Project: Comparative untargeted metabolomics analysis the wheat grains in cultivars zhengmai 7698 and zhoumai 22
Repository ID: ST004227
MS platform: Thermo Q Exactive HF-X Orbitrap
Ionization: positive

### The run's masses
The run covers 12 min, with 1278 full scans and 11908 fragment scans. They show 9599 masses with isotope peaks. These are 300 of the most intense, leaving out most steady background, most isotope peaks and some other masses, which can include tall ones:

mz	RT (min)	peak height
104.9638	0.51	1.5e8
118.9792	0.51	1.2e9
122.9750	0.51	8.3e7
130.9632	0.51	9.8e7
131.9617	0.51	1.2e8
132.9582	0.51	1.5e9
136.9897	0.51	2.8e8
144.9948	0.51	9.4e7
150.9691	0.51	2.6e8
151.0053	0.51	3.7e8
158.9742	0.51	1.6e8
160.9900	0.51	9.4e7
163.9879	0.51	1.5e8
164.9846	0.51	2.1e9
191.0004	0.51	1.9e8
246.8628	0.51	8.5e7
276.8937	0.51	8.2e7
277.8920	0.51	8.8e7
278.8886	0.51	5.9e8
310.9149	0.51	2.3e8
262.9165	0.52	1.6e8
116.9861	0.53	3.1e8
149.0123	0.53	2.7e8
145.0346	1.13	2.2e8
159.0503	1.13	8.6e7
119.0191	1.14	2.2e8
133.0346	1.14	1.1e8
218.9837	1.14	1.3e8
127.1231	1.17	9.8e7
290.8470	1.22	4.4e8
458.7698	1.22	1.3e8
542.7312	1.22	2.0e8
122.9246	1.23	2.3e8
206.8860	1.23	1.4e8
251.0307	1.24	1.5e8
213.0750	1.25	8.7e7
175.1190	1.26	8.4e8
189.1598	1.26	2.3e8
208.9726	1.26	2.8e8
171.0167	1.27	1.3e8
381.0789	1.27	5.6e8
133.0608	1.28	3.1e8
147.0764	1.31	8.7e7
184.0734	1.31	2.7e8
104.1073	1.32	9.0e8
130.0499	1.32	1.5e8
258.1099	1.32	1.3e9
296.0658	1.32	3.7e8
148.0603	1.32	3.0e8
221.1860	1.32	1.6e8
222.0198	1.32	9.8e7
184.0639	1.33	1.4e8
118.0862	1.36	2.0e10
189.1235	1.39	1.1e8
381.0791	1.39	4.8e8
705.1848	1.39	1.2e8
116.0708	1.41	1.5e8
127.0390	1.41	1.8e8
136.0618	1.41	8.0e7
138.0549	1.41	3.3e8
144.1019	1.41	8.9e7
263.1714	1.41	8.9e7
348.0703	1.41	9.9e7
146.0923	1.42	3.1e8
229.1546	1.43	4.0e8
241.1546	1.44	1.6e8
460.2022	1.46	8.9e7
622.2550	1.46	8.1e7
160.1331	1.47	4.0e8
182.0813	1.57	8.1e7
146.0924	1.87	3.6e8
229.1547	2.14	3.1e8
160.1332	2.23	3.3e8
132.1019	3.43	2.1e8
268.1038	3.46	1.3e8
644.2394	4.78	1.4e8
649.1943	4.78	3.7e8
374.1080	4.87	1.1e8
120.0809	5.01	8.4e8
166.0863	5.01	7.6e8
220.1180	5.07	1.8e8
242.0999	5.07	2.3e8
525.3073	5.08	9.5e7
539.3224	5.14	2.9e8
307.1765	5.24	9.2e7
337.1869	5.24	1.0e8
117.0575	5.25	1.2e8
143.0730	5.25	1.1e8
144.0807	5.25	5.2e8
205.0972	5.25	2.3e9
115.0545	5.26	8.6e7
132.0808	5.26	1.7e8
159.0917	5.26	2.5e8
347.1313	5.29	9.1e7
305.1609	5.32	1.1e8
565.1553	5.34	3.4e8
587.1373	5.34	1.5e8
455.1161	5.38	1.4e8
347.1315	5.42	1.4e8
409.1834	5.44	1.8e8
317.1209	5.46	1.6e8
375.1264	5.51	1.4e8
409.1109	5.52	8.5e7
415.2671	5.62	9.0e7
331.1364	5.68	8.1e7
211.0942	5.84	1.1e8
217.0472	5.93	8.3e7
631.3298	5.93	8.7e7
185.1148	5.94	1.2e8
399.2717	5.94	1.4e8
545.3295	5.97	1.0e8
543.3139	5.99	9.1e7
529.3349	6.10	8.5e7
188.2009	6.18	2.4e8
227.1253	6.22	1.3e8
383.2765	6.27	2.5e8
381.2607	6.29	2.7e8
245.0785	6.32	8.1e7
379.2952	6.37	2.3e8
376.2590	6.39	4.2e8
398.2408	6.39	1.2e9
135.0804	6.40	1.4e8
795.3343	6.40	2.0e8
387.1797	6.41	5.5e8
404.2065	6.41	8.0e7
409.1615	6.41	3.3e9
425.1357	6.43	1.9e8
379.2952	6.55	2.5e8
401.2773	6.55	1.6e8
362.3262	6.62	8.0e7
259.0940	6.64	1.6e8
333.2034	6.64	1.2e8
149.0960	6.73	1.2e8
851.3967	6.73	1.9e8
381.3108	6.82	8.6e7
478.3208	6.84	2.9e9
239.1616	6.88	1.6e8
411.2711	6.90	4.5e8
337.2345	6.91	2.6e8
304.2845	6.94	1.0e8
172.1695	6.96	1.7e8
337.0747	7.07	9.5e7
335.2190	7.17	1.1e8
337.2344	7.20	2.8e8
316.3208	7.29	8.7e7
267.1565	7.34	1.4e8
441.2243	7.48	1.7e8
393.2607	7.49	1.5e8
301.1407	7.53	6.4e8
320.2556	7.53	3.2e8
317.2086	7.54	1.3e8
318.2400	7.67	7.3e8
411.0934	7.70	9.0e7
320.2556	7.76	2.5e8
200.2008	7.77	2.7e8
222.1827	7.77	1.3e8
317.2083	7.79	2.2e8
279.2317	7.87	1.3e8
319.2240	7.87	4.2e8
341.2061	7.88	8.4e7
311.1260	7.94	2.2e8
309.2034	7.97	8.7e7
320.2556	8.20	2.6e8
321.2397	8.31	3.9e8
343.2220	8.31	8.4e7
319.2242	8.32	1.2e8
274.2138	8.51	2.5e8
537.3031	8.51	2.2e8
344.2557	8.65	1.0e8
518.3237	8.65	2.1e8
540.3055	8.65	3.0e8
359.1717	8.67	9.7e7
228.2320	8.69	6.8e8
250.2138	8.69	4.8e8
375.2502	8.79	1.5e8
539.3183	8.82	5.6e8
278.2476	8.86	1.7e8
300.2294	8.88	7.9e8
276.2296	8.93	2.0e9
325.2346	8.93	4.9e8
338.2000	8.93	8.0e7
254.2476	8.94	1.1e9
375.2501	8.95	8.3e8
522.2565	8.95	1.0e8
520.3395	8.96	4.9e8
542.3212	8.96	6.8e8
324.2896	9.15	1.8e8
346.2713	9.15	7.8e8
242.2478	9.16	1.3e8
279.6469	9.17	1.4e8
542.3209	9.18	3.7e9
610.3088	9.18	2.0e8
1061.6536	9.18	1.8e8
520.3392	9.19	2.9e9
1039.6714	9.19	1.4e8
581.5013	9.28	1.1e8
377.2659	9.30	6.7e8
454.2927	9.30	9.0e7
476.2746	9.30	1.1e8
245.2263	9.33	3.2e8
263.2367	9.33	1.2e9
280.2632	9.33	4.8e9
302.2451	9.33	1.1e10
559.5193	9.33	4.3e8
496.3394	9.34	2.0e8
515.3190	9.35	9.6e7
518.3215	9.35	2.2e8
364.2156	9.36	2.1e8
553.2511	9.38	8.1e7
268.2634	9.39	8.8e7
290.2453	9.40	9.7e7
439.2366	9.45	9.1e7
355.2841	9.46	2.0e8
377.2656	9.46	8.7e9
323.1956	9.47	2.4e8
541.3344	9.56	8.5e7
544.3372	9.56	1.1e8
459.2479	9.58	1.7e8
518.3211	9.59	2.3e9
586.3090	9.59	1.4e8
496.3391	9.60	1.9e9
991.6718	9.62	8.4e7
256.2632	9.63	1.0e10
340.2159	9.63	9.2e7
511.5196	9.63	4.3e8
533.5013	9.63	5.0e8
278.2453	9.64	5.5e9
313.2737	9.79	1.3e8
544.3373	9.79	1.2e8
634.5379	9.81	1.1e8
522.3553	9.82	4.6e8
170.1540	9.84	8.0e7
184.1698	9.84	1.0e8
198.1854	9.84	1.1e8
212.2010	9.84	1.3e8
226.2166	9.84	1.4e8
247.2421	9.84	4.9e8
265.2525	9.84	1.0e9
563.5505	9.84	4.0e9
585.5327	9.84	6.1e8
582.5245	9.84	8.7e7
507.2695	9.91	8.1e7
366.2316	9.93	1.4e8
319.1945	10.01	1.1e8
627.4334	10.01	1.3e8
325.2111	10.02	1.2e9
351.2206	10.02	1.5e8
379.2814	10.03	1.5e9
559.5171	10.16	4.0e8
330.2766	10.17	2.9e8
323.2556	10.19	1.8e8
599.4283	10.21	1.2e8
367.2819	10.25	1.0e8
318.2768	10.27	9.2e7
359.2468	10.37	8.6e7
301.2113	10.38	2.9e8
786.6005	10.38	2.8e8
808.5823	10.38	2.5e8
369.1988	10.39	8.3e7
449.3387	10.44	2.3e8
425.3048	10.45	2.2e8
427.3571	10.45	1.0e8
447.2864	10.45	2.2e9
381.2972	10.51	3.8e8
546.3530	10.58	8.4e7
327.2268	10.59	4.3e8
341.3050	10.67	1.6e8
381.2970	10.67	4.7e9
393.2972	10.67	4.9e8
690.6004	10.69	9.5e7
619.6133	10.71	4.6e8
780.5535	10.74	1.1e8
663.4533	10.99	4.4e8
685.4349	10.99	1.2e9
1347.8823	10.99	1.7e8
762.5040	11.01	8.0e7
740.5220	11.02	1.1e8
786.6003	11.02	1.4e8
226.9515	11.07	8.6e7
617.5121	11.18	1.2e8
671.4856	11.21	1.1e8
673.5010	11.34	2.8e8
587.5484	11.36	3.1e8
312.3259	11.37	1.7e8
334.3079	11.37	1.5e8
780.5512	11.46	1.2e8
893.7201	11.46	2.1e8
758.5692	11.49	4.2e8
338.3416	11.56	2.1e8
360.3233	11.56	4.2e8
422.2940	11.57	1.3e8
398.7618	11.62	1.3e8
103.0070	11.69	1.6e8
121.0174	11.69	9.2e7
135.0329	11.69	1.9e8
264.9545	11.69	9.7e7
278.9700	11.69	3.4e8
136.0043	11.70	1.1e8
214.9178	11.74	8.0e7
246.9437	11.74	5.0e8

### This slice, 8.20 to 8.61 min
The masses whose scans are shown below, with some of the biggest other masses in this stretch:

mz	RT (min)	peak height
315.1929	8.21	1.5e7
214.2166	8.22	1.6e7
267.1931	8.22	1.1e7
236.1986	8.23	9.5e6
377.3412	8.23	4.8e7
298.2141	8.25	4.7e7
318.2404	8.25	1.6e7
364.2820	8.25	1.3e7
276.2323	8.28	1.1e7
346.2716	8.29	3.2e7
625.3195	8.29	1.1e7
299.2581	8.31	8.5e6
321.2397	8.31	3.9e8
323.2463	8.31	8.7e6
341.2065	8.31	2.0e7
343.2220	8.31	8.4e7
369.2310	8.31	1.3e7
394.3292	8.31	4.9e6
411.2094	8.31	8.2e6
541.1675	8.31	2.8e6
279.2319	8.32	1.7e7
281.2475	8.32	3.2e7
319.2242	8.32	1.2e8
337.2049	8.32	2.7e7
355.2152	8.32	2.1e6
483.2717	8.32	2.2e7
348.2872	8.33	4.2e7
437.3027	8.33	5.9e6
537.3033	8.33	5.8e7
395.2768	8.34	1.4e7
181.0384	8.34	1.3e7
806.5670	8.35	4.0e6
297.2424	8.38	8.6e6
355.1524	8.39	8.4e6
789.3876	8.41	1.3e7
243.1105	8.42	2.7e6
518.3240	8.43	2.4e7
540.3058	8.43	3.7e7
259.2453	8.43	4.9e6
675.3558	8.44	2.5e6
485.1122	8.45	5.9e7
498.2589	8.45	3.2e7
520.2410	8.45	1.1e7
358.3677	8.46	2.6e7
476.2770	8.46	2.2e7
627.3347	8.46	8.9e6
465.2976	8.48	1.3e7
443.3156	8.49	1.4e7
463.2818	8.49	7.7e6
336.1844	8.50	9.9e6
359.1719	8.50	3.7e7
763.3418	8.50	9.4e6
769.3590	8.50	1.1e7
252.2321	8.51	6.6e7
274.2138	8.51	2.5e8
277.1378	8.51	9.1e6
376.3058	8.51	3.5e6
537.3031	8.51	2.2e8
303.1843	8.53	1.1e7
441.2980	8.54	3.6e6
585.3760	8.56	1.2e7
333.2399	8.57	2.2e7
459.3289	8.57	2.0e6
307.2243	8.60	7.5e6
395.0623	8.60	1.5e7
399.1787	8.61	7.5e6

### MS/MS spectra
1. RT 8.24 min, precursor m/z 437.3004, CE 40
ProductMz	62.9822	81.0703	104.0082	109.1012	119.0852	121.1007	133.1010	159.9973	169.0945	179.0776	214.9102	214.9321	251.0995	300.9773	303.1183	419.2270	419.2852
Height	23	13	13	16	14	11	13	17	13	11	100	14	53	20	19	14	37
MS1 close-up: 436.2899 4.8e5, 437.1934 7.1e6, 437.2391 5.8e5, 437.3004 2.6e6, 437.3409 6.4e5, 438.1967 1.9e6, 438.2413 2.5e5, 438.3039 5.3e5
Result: Small ions: 109.1012 C8H13+, 81.0703 C6H9+. The spectrum may be mixed.

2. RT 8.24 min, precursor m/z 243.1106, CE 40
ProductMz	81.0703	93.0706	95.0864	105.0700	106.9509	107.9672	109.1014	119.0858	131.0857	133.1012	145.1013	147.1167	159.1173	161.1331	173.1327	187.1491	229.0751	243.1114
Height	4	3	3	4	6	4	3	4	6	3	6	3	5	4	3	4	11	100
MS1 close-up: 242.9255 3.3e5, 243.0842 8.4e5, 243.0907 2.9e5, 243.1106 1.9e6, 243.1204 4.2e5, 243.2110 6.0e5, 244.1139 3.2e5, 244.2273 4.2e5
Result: The ion is C12H16N2NaO2+. Another ion of the same compound would help confirm this. The spectrum may be mixed.
Peaks: 243.1114: precursor; 159.1173: C12H15+; 147.1167: C11H15+; 145.1013: C11H13+; 133.1012: C10H13+; 131.0857: C10H11+; 119.0858: C9H11+; 109.1014: C8H13+; 105.0700: C8H9+; 95.0864: C7H11+; 93.0706: C7H9+; 81.0703: C6H9+

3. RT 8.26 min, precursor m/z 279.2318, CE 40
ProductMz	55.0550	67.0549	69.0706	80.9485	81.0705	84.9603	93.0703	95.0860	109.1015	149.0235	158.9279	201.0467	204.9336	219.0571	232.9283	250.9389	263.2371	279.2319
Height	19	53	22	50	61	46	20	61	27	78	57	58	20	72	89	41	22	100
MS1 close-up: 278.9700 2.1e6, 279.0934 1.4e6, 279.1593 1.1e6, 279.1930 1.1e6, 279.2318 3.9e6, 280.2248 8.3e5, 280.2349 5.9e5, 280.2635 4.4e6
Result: The ion is C18H31O2+. The spectrum may be mixed.

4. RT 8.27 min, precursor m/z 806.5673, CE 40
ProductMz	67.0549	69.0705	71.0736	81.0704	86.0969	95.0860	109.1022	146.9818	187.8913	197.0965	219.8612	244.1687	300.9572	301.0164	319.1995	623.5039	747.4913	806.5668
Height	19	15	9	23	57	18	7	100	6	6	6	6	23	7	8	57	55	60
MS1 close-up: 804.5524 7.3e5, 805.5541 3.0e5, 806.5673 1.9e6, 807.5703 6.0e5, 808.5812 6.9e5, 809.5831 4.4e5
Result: Likely formula C44H82NO8P ([M+Na]+, ion C44H82NNaO8P+). Likely class: Glycerophospholipids.
Peaks: 806.5668: precursor; 244.1687: C14H23NNaO+; 197.0965: C14H13O+; 146.9818: C2H5NaO4P+; 109.1022: C8H13+; 95.0860: C7H11+; 86.0969: C5H12N+; 81.0704: C6H9+; 69.0705: C5H9+; 67.0549: C5H7+

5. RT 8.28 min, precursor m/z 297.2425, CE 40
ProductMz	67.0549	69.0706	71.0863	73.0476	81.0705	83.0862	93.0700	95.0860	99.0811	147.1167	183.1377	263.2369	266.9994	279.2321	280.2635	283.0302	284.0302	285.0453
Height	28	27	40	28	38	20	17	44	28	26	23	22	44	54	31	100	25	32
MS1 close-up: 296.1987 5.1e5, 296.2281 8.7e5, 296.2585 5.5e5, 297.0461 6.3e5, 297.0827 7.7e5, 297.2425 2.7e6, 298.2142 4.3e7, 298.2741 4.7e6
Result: The ion is C18H33O3+.
Peaks: 279.2321: C18H31O2+; 183.1377: C11H19O2+; 147.1167: C11H15+; 99.0811: C6H11O+; 95.0860: C7H11+; 93.0700: C7H9+; 83.0862: C6H11+; 81.0705: C6H9+; 71.0863: C5H11+; 69.0706: C5H9+; 67.0549: C5H7+

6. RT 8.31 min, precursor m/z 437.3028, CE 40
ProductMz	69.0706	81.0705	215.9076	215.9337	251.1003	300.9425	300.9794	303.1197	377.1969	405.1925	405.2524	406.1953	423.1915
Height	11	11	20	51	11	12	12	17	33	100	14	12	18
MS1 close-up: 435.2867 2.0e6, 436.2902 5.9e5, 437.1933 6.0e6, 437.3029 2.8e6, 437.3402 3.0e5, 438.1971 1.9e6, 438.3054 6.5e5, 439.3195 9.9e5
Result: The ion is C27H42NaO3+. Another ion of the same compound would help confirm this. The spectrum may be mixed.

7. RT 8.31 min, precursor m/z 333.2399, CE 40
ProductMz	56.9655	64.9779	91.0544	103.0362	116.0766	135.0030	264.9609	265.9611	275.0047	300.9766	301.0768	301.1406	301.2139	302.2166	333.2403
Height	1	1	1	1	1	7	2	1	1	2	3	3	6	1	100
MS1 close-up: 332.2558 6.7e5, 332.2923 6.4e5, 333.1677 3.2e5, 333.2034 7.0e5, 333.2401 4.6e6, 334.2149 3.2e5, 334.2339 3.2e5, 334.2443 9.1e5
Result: The ion is C19H34NaO3+. Another ion of the same compound would help confirm this.

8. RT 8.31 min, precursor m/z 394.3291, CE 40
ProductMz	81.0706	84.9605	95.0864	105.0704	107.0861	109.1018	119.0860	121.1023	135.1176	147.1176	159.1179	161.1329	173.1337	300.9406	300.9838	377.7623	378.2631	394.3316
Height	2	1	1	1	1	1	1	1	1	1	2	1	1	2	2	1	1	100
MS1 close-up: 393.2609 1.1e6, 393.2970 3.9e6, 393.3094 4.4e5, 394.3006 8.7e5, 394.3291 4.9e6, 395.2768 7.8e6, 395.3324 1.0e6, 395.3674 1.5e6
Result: Small ions: 161.1329 C12H17+, 159.1179 C12H15+, 147.1176 C11H15+, 135.1176 C10H15+, 119.0860 C9H11+, 109.1018 C8H13+, 107.0861 C8H11+, 105.0704 C8H9+, 95.0864 C7H11+, 81.0706 C6H9+.

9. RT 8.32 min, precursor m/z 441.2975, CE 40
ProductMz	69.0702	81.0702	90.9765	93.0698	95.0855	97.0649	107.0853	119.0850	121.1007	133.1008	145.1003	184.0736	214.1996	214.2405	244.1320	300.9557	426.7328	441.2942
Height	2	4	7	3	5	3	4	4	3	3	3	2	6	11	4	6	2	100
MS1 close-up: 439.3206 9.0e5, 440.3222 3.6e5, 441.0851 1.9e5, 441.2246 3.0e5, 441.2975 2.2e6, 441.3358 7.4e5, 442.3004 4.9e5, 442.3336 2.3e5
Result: Small ions: 107.0853 C8H11+, 97.0649 C6H9O+, 95.0855 C7H11+, 93.0698 C7H9+, 81.0702 C6H9+, 69.0702 C5H9+.

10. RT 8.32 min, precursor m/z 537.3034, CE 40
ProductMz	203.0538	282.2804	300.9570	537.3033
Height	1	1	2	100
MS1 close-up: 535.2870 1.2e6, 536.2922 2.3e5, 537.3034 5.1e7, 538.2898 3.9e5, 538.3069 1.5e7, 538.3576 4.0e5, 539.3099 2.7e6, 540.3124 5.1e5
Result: Ion formula probably C27H46NaO9+. A better scan would help confirm this.

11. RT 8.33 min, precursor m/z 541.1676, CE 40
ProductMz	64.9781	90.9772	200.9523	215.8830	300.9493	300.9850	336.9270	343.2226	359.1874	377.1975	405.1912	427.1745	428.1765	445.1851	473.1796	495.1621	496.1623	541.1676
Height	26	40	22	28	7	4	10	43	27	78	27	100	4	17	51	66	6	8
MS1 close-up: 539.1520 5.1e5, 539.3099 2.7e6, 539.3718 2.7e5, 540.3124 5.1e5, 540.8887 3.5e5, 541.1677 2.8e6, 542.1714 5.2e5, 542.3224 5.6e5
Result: Candidate ion formulas, none certain: C24H33N2O8S2+ 0.31.

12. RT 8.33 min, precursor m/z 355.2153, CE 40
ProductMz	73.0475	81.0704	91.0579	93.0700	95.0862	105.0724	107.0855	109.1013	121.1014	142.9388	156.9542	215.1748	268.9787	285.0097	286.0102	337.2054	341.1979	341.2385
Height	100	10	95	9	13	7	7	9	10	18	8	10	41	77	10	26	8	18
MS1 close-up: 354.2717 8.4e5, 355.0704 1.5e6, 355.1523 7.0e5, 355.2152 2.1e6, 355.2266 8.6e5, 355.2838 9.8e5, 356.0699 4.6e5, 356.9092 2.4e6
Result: Small ions: 121.1014 C9H13+, 109.1013 C8H13+, 107.0855 C8H11+, 95.0862 C7H11+, 93.0700 C7H9+, 81.0704 C6H9+. The spectrum may be mixed.

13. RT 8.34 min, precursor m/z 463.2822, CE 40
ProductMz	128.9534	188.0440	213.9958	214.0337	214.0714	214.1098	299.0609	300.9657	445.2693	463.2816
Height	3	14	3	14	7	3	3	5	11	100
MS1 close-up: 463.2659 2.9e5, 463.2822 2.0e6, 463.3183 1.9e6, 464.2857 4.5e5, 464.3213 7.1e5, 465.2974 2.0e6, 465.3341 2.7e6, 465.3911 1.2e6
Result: Reads as siloxane background ion. A better scan would help confirm this. The spectrum may be mixed.

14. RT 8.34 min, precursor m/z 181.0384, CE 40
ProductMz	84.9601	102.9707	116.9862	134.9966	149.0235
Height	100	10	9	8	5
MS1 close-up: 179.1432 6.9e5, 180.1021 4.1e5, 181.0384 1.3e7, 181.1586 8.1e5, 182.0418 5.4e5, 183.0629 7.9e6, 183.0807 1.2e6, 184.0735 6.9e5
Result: Reads as inorganic or metal-containing ion.

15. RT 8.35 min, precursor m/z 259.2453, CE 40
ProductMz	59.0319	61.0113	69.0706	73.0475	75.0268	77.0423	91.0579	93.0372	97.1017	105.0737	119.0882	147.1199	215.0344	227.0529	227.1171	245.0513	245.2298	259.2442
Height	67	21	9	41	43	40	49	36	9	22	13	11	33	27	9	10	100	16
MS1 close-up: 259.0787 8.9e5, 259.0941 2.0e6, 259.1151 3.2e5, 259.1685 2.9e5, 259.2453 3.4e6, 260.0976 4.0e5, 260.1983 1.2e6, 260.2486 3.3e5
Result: No annotation. The spectrum may be mixed.

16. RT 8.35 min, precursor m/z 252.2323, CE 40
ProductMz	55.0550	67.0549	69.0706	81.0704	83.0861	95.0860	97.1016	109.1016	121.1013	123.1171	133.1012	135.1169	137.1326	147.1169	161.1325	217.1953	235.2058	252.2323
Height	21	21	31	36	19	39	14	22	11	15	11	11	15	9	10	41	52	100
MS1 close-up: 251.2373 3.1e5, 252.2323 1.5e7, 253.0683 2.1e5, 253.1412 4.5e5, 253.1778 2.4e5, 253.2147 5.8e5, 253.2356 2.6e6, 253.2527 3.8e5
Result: Tentatively the lipid FA 16:2 amide (C16H29NO, [M+H]+).
Peaks: 252.2323: precursor; 235.2058: C16H27O+; 217.1953: C16H25+; 137.1326: C10H17+; 135.1169: C10H15+; 133.1012: C10H13+; 123.1171: C9H15+; 121.1013: C9H13+; 109.1016: C8H13+; 97.1016: C7H13+; 95.0860: C7H11+; 83.0861: C6H11+; 81.0704: C6H9+; 69.0706: C5H9+; 67.0549: C5H7+; 55.0550: C4H7+

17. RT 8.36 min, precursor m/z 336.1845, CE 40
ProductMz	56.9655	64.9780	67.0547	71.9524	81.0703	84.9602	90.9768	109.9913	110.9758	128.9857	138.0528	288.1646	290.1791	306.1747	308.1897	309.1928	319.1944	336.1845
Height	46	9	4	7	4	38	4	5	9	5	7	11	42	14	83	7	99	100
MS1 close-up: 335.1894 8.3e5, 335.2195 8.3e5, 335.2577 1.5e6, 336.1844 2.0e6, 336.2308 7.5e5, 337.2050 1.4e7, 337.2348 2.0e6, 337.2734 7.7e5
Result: Reads as calcium adduct ion (CaC17H30NO3+).

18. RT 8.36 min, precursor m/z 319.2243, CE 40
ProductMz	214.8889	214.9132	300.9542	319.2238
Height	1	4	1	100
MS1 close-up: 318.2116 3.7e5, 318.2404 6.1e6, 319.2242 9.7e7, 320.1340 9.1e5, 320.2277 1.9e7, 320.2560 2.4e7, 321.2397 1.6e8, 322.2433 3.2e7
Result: The ion is C18H32NaO3+. Another ion of the same compound would help confirm this.

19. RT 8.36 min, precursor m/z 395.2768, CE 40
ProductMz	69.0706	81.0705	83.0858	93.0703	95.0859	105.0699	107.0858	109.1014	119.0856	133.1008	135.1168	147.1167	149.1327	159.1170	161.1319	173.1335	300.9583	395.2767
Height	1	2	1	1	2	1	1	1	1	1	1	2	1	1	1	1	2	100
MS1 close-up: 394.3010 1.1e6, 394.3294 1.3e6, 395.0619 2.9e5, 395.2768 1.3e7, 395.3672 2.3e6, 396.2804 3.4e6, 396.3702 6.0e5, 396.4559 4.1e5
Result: Small ions: 173.1335 C13H17+, 159.1170 C12H15+, 149.1327 C11H17+, 147.1167 C11H15+, 135.1168 C10H15+, 119.0856 C9H11+, 109.1014 C8H13+, 107.0858 C8H11+, 105.0699 C8H9+, 95.0859 C7H11+, 93.0703 C7H9+, 83.0858 C6H11+, 81.0705 C6H9+, 69.0706 C5H9+.

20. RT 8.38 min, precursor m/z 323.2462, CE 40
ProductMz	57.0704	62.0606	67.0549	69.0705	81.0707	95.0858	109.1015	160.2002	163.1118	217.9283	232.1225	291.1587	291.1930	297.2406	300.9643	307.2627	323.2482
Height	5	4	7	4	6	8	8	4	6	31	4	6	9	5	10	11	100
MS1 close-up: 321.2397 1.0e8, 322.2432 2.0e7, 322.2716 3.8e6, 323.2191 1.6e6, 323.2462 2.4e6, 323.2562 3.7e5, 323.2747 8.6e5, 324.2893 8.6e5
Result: Small ions: 109.1015 C8H13+, 95.0858 C7H11+, 81.0707 C6H9+, 69.0705 C5H9+, 67.0549 C5H7+, 62.0606 C2H8NO+, 57.0704 C4H9+. The spectrum may be mixed.

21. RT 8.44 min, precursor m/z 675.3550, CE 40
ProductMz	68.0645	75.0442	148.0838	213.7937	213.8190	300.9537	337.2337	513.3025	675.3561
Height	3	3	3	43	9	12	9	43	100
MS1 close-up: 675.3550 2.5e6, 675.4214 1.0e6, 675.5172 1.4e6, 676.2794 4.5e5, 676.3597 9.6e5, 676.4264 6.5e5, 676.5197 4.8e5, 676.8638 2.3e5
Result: Losses from the precursor: C6H10O5 to 513.3025. Small ions: 75.0442 C3H7O2+.

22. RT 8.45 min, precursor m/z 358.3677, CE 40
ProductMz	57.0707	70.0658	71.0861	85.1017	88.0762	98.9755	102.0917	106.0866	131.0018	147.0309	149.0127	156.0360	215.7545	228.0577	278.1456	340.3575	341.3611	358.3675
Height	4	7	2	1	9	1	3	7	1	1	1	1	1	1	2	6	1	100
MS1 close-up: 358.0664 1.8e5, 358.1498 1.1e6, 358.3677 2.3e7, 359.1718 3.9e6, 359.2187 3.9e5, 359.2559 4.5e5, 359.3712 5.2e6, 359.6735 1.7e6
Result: The ion is C22H48NO2+.
Peaks: 358.3675: precursor; 340.3575: C22H46NO+; 85.1017: C6H13+; 71.0861: C5H11+; 57.0707: C4H9+

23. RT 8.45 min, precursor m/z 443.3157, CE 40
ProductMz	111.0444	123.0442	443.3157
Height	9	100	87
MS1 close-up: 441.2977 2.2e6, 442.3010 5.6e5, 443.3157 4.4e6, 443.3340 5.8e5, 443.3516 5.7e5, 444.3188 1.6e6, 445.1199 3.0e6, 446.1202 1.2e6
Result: The ion is C28H43O4+. Likely class: Phenols.
Peaks: 443.3157: precursor; 123.0442: C7H7O2+; 111.0444: C6H7O2+

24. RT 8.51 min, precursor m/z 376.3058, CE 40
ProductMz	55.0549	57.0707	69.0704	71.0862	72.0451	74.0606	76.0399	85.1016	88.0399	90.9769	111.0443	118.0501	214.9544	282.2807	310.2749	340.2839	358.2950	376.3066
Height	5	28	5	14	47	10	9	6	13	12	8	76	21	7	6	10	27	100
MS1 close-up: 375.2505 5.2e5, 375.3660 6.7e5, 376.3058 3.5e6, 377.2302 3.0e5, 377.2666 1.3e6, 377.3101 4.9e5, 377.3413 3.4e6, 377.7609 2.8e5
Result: Likely formula C20H41NO5 ([M+H]+, ion C20H42NO5+). Likely class: Carboxylic acids and derivatives.
Candidates for C20H41NO5 [M+H]+, with the chance of each: CCCCCCCCCCCCCCC(O)C(O)C(CO)NCC(=O)O (in silico) (0.19); none of these (0.81)
Peaks: 376.3066: precursor; 358.2950: C20H40NO4+; 310.2749: C19H36NO2+; 282.2807: C18H36NO+; 118.0501: C4H8NO3+; 111.0443: C6H7O2+; 88.0399: C3H6NO2+; 85.1016: C6H13+; 76.0399: C2H6NO2+; 74.0606: C3H8NO+; 72.0451: C3H6NO+; 71.0862: C5H11+; 69.0704: C5H9+; 57.0707: C4H9+; 55.0549: C4H7+

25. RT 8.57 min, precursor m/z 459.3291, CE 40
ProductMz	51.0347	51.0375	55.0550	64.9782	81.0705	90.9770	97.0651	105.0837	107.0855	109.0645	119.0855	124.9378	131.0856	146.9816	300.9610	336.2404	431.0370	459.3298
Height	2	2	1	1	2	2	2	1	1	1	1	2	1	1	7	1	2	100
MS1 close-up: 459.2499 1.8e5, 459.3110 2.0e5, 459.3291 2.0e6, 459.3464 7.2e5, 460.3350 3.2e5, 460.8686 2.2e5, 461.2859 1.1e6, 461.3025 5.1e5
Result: Small ions: 131.0856 C10H11+, 119.0855 C9H11+, 107.0855 C8H11+, 97.0651 C6H9O+, 81.0705 C6H9+, 55.0550 C4H7+.

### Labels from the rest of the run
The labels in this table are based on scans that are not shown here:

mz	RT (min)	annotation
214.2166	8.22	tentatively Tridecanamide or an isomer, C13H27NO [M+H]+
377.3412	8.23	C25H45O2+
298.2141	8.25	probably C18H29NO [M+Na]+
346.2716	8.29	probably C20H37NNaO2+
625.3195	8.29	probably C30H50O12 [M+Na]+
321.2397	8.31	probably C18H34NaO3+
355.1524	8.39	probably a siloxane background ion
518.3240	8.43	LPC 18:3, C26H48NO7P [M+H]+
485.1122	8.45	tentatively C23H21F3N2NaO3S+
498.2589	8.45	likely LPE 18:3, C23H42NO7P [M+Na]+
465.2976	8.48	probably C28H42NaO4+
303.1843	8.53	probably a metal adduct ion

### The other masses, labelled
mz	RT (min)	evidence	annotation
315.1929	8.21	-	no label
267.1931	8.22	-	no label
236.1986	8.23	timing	probably [M+Na]+ of the molecule that gives 214.2166 (tentatively Tridecanamide or an isomer)
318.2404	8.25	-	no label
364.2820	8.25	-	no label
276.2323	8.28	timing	probably [M+H]+ of the molecule that gives 298.2141 (C18H29NO)
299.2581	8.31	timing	probably [M+H]+ of the molecule that gives 321.2397 (C18H34O3)
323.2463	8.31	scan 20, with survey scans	probably an isotope peak of 321.2397
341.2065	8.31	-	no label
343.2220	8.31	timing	probably [M+2Na-H]+ of the molecule that gives 321.2397 (C18H34O3)
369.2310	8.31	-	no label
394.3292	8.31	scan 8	no label
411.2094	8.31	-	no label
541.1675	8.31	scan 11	no label
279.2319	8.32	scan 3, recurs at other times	probably C18H31O2+ (the spectrum may be mixed) (perhaps background, or a peak's tail)
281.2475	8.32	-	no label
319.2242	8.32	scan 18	probably C18H32NaO3+
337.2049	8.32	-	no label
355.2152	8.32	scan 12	no label
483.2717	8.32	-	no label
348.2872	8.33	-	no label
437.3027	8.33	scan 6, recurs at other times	probably C27H42NaO3+ (the spectrum may be mixed) (perhaps background, or a peak's tail)
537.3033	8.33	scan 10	tentatively C27H46NaO9+
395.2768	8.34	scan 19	no label
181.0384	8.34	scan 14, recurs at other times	probably an inorganic or metal-containing ion (perhaps background, or a peak's tail)
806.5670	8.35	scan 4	probably C44H82NO8P [M+Na]+
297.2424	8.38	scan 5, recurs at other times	C18H33O3+ (perhaps background, or a peak's tail)
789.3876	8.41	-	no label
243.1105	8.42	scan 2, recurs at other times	probably C12H16N2NaO2+ (the spectrum may be mixed) (perhaps background, or a peak's tail)
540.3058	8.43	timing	probably [M+Na]+ of the molecule that gives 518.3240 (LPC 18:3)
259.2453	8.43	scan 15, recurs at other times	no label (perhaps background, or a peak's tail)
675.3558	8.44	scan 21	no label
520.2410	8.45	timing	probably [M+2Na-H]+ of the molecule that gives 498.2589 (likely LPE 18:3)
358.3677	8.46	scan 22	C22H48NO2+
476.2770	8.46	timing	probably [M+H]+ of the molecule that gives 498.2589 (likely LPE 18:3)
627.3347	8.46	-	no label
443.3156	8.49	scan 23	C28H43O4+
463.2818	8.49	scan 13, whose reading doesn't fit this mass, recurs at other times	no label (perhaps background, or a peak's tail)
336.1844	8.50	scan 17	probably a calcium adduct ion
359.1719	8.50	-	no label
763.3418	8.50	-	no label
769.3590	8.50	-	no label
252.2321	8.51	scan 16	tentatively FA 16:2 amide, C16H29NO [M+H]+
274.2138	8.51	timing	probably [M+Na]+ of the molecule that gives 252.2321 (tentatively FA 16:2 amide)
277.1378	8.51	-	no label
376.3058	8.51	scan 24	probably C20H41NO5 [M+H]+
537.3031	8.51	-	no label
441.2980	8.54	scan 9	no label
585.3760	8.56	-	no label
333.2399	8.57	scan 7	probably C19H34NaO3+
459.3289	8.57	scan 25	no label
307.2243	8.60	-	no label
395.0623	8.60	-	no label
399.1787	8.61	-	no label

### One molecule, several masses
- At 8.22 min, 2 masses probably come from one molecule, tentatively Tridecanamide or an isomer (C13H27NO): 214.2166 [M+H]+ and 236.1986 [M+Na]+.
- At 8.25 min, 2 masses probably come from one molecule, C18H29NO: 298.2141 [M+Na]+ and 276.2323 [M+H]+.
- At 8.31 min, 3 masses probably come from one molecule, C18H34O3: 321.2397 [M+Na]+, 299.2581 [M+H]+ and 343.2220 [M+2Na-H]+.
- At 8.43 min, 2 masses probably come from one molecule, LPC 18:3 (C26H48NO7P): 518.3240 [M+H]+ and 540.3058 [M+Na]+.
- At 8.45 min, 3 masses probably come from one molecule, likely LPE 18:3 (C23H42NO7P): 498.2589 [M+Na]+, 476.2770 [M+H]+ and 520.2410 [M+2Na-H]+.
- At 8.51 min, 2 masses probably come from one molecule, tentatively FA 16:2 amide (C16H29NO): 252.2321 [M+H]+ and 274.2138 [M+Na]+.